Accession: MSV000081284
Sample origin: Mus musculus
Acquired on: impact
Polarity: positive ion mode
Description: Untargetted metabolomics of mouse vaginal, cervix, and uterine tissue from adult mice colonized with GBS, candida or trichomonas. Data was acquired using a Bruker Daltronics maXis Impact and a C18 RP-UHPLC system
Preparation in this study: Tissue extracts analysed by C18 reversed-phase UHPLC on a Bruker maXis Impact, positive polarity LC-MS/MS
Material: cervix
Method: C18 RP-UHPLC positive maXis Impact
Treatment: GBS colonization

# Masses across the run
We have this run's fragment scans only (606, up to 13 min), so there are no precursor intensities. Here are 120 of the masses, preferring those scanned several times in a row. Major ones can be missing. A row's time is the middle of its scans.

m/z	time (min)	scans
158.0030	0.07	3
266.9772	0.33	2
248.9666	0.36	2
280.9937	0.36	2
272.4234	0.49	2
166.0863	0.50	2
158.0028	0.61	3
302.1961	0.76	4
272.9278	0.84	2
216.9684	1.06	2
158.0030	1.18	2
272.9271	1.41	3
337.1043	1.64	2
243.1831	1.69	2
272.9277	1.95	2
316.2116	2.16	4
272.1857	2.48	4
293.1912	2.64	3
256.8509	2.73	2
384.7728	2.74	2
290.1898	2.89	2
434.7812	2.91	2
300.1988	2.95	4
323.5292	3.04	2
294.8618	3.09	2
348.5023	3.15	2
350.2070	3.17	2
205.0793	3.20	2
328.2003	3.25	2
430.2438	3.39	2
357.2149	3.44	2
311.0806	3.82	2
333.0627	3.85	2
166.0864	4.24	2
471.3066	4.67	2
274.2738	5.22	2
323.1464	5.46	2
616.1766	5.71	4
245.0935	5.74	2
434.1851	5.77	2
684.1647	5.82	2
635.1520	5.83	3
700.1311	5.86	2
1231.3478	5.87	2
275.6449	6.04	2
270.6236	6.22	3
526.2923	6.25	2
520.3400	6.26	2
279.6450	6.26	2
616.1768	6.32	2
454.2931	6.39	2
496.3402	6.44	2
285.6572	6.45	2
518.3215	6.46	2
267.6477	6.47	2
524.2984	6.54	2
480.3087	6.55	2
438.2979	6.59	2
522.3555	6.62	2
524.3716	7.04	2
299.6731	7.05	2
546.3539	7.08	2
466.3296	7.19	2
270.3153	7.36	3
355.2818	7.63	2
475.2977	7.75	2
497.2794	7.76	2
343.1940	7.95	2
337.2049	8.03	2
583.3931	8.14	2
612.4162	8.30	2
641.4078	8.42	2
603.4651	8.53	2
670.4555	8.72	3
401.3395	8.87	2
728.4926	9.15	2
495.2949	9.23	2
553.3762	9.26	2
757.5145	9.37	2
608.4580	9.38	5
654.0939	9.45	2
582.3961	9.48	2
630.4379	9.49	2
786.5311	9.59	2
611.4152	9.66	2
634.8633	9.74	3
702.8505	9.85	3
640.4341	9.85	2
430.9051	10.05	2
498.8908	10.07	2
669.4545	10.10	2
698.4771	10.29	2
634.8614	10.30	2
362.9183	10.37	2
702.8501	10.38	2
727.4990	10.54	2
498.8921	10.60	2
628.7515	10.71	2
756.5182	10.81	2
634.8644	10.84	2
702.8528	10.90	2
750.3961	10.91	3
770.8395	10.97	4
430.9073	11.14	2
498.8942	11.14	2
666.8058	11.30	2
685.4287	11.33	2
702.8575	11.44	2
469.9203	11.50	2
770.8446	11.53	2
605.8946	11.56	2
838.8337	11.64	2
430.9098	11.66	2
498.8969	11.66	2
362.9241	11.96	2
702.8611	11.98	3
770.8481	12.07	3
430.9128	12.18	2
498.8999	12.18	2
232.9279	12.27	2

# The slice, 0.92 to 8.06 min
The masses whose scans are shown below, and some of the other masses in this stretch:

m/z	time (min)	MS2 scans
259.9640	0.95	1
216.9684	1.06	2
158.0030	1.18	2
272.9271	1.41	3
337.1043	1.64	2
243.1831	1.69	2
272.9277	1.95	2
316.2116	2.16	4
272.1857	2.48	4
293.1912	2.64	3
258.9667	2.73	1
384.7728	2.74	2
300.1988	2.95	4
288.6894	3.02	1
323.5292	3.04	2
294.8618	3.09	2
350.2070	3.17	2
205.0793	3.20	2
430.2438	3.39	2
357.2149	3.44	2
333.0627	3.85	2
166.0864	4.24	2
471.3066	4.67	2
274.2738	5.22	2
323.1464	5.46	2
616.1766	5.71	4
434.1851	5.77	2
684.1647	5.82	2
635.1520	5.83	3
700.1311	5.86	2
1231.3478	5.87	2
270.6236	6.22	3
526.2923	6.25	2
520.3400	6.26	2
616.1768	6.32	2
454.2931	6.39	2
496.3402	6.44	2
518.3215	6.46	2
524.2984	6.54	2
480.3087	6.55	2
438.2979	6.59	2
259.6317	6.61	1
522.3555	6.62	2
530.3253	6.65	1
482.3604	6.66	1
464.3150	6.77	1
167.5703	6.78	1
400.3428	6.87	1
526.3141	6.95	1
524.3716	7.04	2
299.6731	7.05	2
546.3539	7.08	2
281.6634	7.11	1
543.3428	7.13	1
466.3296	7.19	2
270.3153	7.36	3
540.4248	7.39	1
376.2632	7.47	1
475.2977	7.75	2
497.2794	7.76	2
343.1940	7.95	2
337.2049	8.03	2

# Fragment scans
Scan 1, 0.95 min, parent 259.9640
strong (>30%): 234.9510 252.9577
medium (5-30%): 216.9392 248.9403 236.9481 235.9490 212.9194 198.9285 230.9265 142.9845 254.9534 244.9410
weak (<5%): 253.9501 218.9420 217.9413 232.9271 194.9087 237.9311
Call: Reads as inorganic or metal-containing ion.

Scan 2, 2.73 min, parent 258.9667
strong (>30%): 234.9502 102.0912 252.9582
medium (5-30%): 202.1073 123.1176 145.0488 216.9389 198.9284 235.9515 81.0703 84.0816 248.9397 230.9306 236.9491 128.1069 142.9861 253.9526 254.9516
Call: Reads as inorganic or metal-containing ion.

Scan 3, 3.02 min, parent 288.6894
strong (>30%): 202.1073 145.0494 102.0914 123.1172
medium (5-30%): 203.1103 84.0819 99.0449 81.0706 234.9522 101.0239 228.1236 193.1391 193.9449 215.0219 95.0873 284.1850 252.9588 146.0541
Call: No annotation.

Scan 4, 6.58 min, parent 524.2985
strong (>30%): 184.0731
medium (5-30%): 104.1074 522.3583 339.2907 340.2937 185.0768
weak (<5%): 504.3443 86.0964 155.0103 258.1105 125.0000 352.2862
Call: Tentatively the lipid LPS 18:1 (C24H46NO9P, [M+H]+).
Annotated peaks:
86.0964 C5H12N+
104.1074 C5H14NO+
184.0731 C5H15NO4P+
339.2907 C21H39O3+ (loss of C3H8NO6P)

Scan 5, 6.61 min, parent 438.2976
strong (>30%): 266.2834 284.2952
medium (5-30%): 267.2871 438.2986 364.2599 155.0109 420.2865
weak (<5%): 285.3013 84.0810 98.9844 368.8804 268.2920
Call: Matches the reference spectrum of LPE O-16:1: C21H44NO6P, ion [M+H]+.
Annotated peaks:
84.0810 C5H10N+
98.9844 H4O4P+
155.0109 C3H8O5P+
266.2834 C18H36N+ (loss of C3H9O6P)
284.2952 C18H38NO+ (loss of C3H7O5P)
364.2599 C18H39NO4P+ (loss of C3H6O2)
420.2865 C21H43NO5P+ (loss of H2O)
438.2986 C21H45NO6P+ (precursor)

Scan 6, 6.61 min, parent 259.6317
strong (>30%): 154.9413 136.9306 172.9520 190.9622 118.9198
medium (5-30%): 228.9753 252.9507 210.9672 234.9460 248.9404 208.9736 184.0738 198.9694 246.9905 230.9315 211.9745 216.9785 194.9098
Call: Reads as inorganic or metal-containing ion.

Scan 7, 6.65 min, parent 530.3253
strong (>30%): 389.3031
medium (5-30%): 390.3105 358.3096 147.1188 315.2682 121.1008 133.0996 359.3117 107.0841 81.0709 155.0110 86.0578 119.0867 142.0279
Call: Level 3: LPE 22:4 | C27H48NO7P | [M+H]+.
Annotated peaks:
81.0709 C6H9+
119.0867 C9H11+
121.1008 C9H13+
155.0110 C3H8O5P+
315.2682 C22H35O+
358.3096 C24H40NO+ (loss of C3H9O6P)
389.3031 C25H41O3+ (loss of C2H8NO4P)

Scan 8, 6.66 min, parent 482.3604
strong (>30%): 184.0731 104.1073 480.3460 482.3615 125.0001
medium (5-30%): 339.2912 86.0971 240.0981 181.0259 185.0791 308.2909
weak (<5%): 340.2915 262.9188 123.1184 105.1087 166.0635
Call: Probably LPC O-16:0, C24H52NO6P, as [M+H]+.
Annotated peaks:
86.0971 C5H12N+
104.1073 C5H14NO+
125.0001 C2H6O4P+
181.0259 C5H10O5P+
184.0731 C5H15NO4P+
339.2912 C21H39O3+
482.3615 C24H53NO6P+ (precursor)

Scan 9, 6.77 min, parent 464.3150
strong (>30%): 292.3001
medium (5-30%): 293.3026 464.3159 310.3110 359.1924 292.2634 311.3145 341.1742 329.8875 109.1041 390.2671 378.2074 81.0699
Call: Probably LPE O-18:2, C23H46NO6P, as [M+H]+. A better scan would help confirm this.
Annotated peaks:
81.0699 C6H9+
292.2634 C19H34NO+
292.3001 C20H38N+ (loss of C3H9O6P)
310.3110 C20H40NO+ (loss of C3H7O5P)
464.3159 C23H47NO6P+ (precursor)

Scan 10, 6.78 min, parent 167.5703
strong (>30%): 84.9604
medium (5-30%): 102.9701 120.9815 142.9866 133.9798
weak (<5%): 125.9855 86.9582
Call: Reads as inorganic or metal-containing ion.

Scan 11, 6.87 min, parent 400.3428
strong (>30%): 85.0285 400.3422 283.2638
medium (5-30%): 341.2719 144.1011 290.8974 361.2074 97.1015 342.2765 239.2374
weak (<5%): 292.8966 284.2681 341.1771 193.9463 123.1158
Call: acylcarnitine; CAR 16:0; C23H45NO4; [M+H]+.
Annotated peaks:
85.0285 C4H5O2+
97.1015 C7H13+
144.1011 C7H14NO2+
239.2374 C16H31O+ (loss of C7H15NO3)
283.2638 C18H35O2+ (loss of C5H11NO2)
400.3422 C23H46NO4+ (precursor)

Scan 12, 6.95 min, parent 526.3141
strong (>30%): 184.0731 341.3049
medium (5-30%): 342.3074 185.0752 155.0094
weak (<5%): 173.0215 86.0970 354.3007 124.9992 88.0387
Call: Tentatively the lipid LPS 18:0 (C24H48NO9P, [M+H]+).
Annotated peaks:
173.0215 C3H10O6P+
184.0731 C5H15NO4P+
341.3049 C21H41O3+ (loss of C3H8NO6P)

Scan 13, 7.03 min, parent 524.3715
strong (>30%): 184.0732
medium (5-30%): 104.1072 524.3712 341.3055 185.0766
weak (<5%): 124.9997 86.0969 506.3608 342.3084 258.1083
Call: Lipid: LPC 18:0 (C26H54NO7P, [M+H]+).
Annotated peaks:
86.0969 C5H12N+
104.1072 C5H14NO+
124.9997 C2H6O4P+
184.0732 C5H15NO4P+
341.3055 C21H41O3+ (loss of C5H14NO4P)
506.3608 C26H53NO6P+ (loss of H2O)
524.3712 C26H55NO7P+ (precursor)

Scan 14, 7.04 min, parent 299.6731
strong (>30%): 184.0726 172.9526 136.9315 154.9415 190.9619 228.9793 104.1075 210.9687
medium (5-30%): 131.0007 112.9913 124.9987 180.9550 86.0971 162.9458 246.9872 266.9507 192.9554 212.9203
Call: Unassigned.

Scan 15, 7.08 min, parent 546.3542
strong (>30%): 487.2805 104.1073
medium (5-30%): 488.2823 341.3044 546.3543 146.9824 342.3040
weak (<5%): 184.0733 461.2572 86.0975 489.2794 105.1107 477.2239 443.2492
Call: Elutes with scan 13, and together they fit one molecule, C26H54NO7P, as [M+H]+ there and [M+Na]+ here. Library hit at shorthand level: LPC 18:0 | C26H54NO7P | [M+Na]+. The spectrum gives chain length, not branching or attachment site.
Annotated peaks:
86.0975 C5H12N+
104.1073 C5H14NO+
146.9824 C2H5NaO4P+
341.3044 C21H41O3+
487.2805 C23H45NaO7P+ (loss of C3H9N)
546.3543 C26H54NNaO7P+ (precursor)

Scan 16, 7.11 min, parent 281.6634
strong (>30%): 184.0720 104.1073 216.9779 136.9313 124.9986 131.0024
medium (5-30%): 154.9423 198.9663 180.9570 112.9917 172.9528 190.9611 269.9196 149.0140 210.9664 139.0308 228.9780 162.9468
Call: Reads as inorganic or metal-containing ion. A better scan would help confirm this.

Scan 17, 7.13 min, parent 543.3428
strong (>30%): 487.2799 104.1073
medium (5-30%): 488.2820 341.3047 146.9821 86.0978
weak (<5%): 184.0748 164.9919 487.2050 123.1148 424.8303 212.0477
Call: Probably LPS 18:0, C24H48NO9P, as [M+NH4]+. This ion alone may not settle the call.
Annotated peaks:
104.1073 C5H14NO+
341.3047 C21H41O3+
487.2799 C20H44N2O9P+ (loss of C4H8)

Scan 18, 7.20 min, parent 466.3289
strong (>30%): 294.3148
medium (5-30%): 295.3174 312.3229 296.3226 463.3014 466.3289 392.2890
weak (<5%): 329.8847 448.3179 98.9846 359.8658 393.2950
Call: Probably LPE O-18:1, C23H48NO6P, as [M+H]+. A better scan would help confirm this.
Annotated peaks:
294.3148 C20H40N+ (loss of C3H9O6P)
448.3179 C23H47NO5P+ (loss of H2O)
466.3289 C23H49NO6P+ (precursor)

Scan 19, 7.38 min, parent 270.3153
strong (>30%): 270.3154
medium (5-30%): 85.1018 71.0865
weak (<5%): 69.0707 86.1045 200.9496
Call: Composition C18H40N+; not identified further.
Annotated peaks:
69.0707 C5H9+
71.0865 C5H11+ (loss of C13H29N)
85.1018 C6H13+ (loss of C12H27N)
270.3154 C18H40N+ (precursor)

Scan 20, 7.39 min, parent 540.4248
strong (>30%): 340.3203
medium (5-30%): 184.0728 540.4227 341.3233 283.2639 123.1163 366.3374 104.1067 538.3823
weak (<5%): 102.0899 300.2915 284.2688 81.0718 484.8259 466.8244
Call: C31H58NO6+; most likely C31H57NO6 as [M+H]+. No structure assigned. A better scan would help confirm this.
Annotated peaks:
104.1067 C5H14NO+
123.1163 C9H15+
283.2639 C18H35O2+
300.2915 C18H38NO2+
340.3203 C21H42NO2+
366.3374 C23H44NO2+ (loss of C8H14O4)
540.4227 C31H58NO6+ (precursor)
Ranked candidates for C31H57NO6 [M+H]+:
CCCCCCCCCCCCCCCC(=O)OCCN1C(C)(C)CC(OC(=O)CCC(=O)O)CC1(C)C (in silico), p=18%
something else, p=82%

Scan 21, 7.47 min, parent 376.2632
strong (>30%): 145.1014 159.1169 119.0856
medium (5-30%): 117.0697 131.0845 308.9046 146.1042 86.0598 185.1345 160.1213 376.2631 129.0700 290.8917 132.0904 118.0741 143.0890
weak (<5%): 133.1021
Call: Composition C26H34NO+; not identified further.
Annotated peaks:
86.0598 C4H8NO+
117.0697 C9H9+
119.0856 C9H11+
129.0700 C10H9+
133.1021 C10H13+
145.1014 C11H13+
159.1169 C12H15+
376.2631 C26H34NO+ (precursor)

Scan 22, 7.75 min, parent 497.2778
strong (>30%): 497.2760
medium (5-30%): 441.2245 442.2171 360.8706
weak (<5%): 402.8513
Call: Tentative composition C24H41N4O5S+. A better scan would help confirm this.

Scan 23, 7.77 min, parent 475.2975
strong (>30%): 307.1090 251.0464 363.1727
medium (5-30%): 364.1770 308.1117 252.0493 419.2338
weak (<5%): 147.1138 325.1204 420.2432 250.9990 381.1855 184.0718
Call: C28H44O4P+; most likely C28H43O4P as [M+H]+. No structure assigned.
Annotated peaks:
251.0464 C12H12O4P+
307.1090 C16H20O4P+ (loss of C12H24)
363.1727 C20H28O4P+ (loss of C8H16)
419.2338 C24H36O4P+ (loss of C4H8)

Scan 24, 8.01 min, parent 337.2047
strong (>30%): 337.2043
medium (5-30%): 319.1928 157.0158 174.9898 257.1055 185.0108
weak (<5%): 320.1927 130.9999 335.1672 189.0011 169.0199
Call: Tentative composition C19H30ClN2O+. A better scan would help confirm this.

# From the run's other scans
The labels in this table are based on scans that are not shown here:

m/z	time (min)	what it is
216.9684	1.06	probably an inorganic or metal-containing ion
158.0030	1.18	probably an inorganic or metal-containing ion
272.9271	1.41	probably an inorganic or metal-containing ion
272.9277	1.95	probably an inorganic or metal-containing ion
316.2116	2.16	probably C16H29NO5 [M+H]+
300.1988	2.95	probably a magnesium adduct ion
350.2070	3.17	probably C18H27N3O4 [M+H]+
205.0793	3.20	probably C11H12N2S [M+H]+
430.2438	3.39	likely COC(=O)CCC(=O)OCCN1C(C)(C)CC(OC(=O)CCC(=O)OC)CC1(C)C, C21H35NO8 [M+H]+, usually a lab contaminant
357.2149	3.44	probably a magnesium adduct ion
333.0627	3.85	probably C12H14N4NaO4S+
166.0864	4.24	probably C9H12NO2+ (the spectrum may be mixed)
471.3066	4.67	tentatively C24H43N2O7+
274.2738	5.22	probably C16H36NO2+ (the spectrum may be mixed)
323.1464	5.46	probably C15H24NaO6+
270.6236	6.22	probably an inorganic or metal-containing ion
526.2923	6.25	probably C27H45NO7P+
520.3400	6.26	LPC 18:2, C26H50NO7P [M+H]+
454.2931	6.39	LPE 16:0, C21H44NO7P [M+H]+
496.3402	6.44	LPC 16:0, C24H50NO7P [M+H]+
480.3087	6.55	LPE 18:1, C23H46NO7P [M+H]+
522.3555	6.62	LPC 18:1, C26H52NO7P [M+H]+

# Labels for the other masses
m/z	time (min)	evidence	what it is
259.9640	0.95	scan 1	probably an inorganic or metal-containing ion
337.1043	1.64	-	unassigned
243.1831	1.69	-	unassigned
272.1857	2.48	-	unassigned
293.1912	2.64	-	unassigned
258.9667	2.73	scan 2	probably an inorganic or metal-containing ion
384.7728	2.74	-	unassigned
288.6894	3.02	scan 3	unassigned
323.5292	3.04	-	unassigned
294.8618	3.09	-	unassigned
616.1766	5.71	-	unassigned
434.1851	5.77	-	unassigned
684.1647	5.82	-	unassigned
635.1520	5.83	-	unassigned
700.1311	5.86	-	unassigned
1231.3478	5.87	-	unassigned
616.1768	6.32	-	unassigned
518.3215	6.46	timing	probably [M+Na]+ of the molecule that gives 496.3402 (LPC 16:0)
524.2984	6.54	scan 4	tentatively LPS 18:1, C24H46NO9P [M+H]+
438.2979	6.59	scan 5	putatively LPE O-16:1, C21H44NO6P [M+H]+
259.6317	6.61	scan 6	probably an inorganic or metal-containing ion
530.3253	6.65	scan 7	LPE 22:4, C27H48NO7P [M+H]+
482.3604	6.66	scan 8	likely LPC O-16:0, C24H52NO6P [M+H]+
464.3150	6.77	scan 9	likely LPE O-18:2, C23H46NO6P [M+H]+
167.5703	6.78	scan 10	probably an inorganic or metal-containing ion
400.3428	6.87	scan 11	CAR 16:0, C23H45NO4 [M+H]+
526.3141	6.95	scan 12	tentatively LPS 18:0, C24H48NO9P [M+H]+
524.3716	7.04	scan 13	LPC 18:0, C26H54NO7P [M+H]+
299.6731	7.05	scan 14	unassigned
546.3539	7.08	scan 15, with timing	probably [M+Na]+ of the molecule that gives 524.3716 (LPC 18:0)
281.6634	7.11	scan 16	probably an inorganic or metal-containing ion
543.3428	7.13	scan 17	likely LPS 18:0, C24H48NO9P [M+NH4]+
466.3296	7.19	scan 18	likely LPE O-18:1, C23H48NO6P [M+H]+
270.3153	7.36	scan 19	C18H40N+
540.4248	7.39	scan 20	probably C31H57NO6 [M+H]+
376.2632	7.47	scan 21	C26H34NO+
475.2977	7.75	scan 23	probably C28H43O4P [M+H]+
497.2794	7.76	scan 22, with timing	tentatively C24H41N4O5S+, though it may just be [M+Na]+ of the molecule that gives 475.2977 (C28H43O4P)
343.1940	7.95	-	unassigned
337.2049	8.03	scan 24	tentatively C19H30ClN2O+

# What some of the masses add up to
- At 6.44 min, 2 masses probably come from one molecule, LPC 16:0 (C24H50NO7P): 496.3402 [M+H]+ and 518.3215 [M+Na]+.
- At 7.04 min, 2 masses probably come from one molecule, LPC 18:0 (C26H54NO7P): 524.3716 [M+H]+ and 546.3539 [M+Na]+.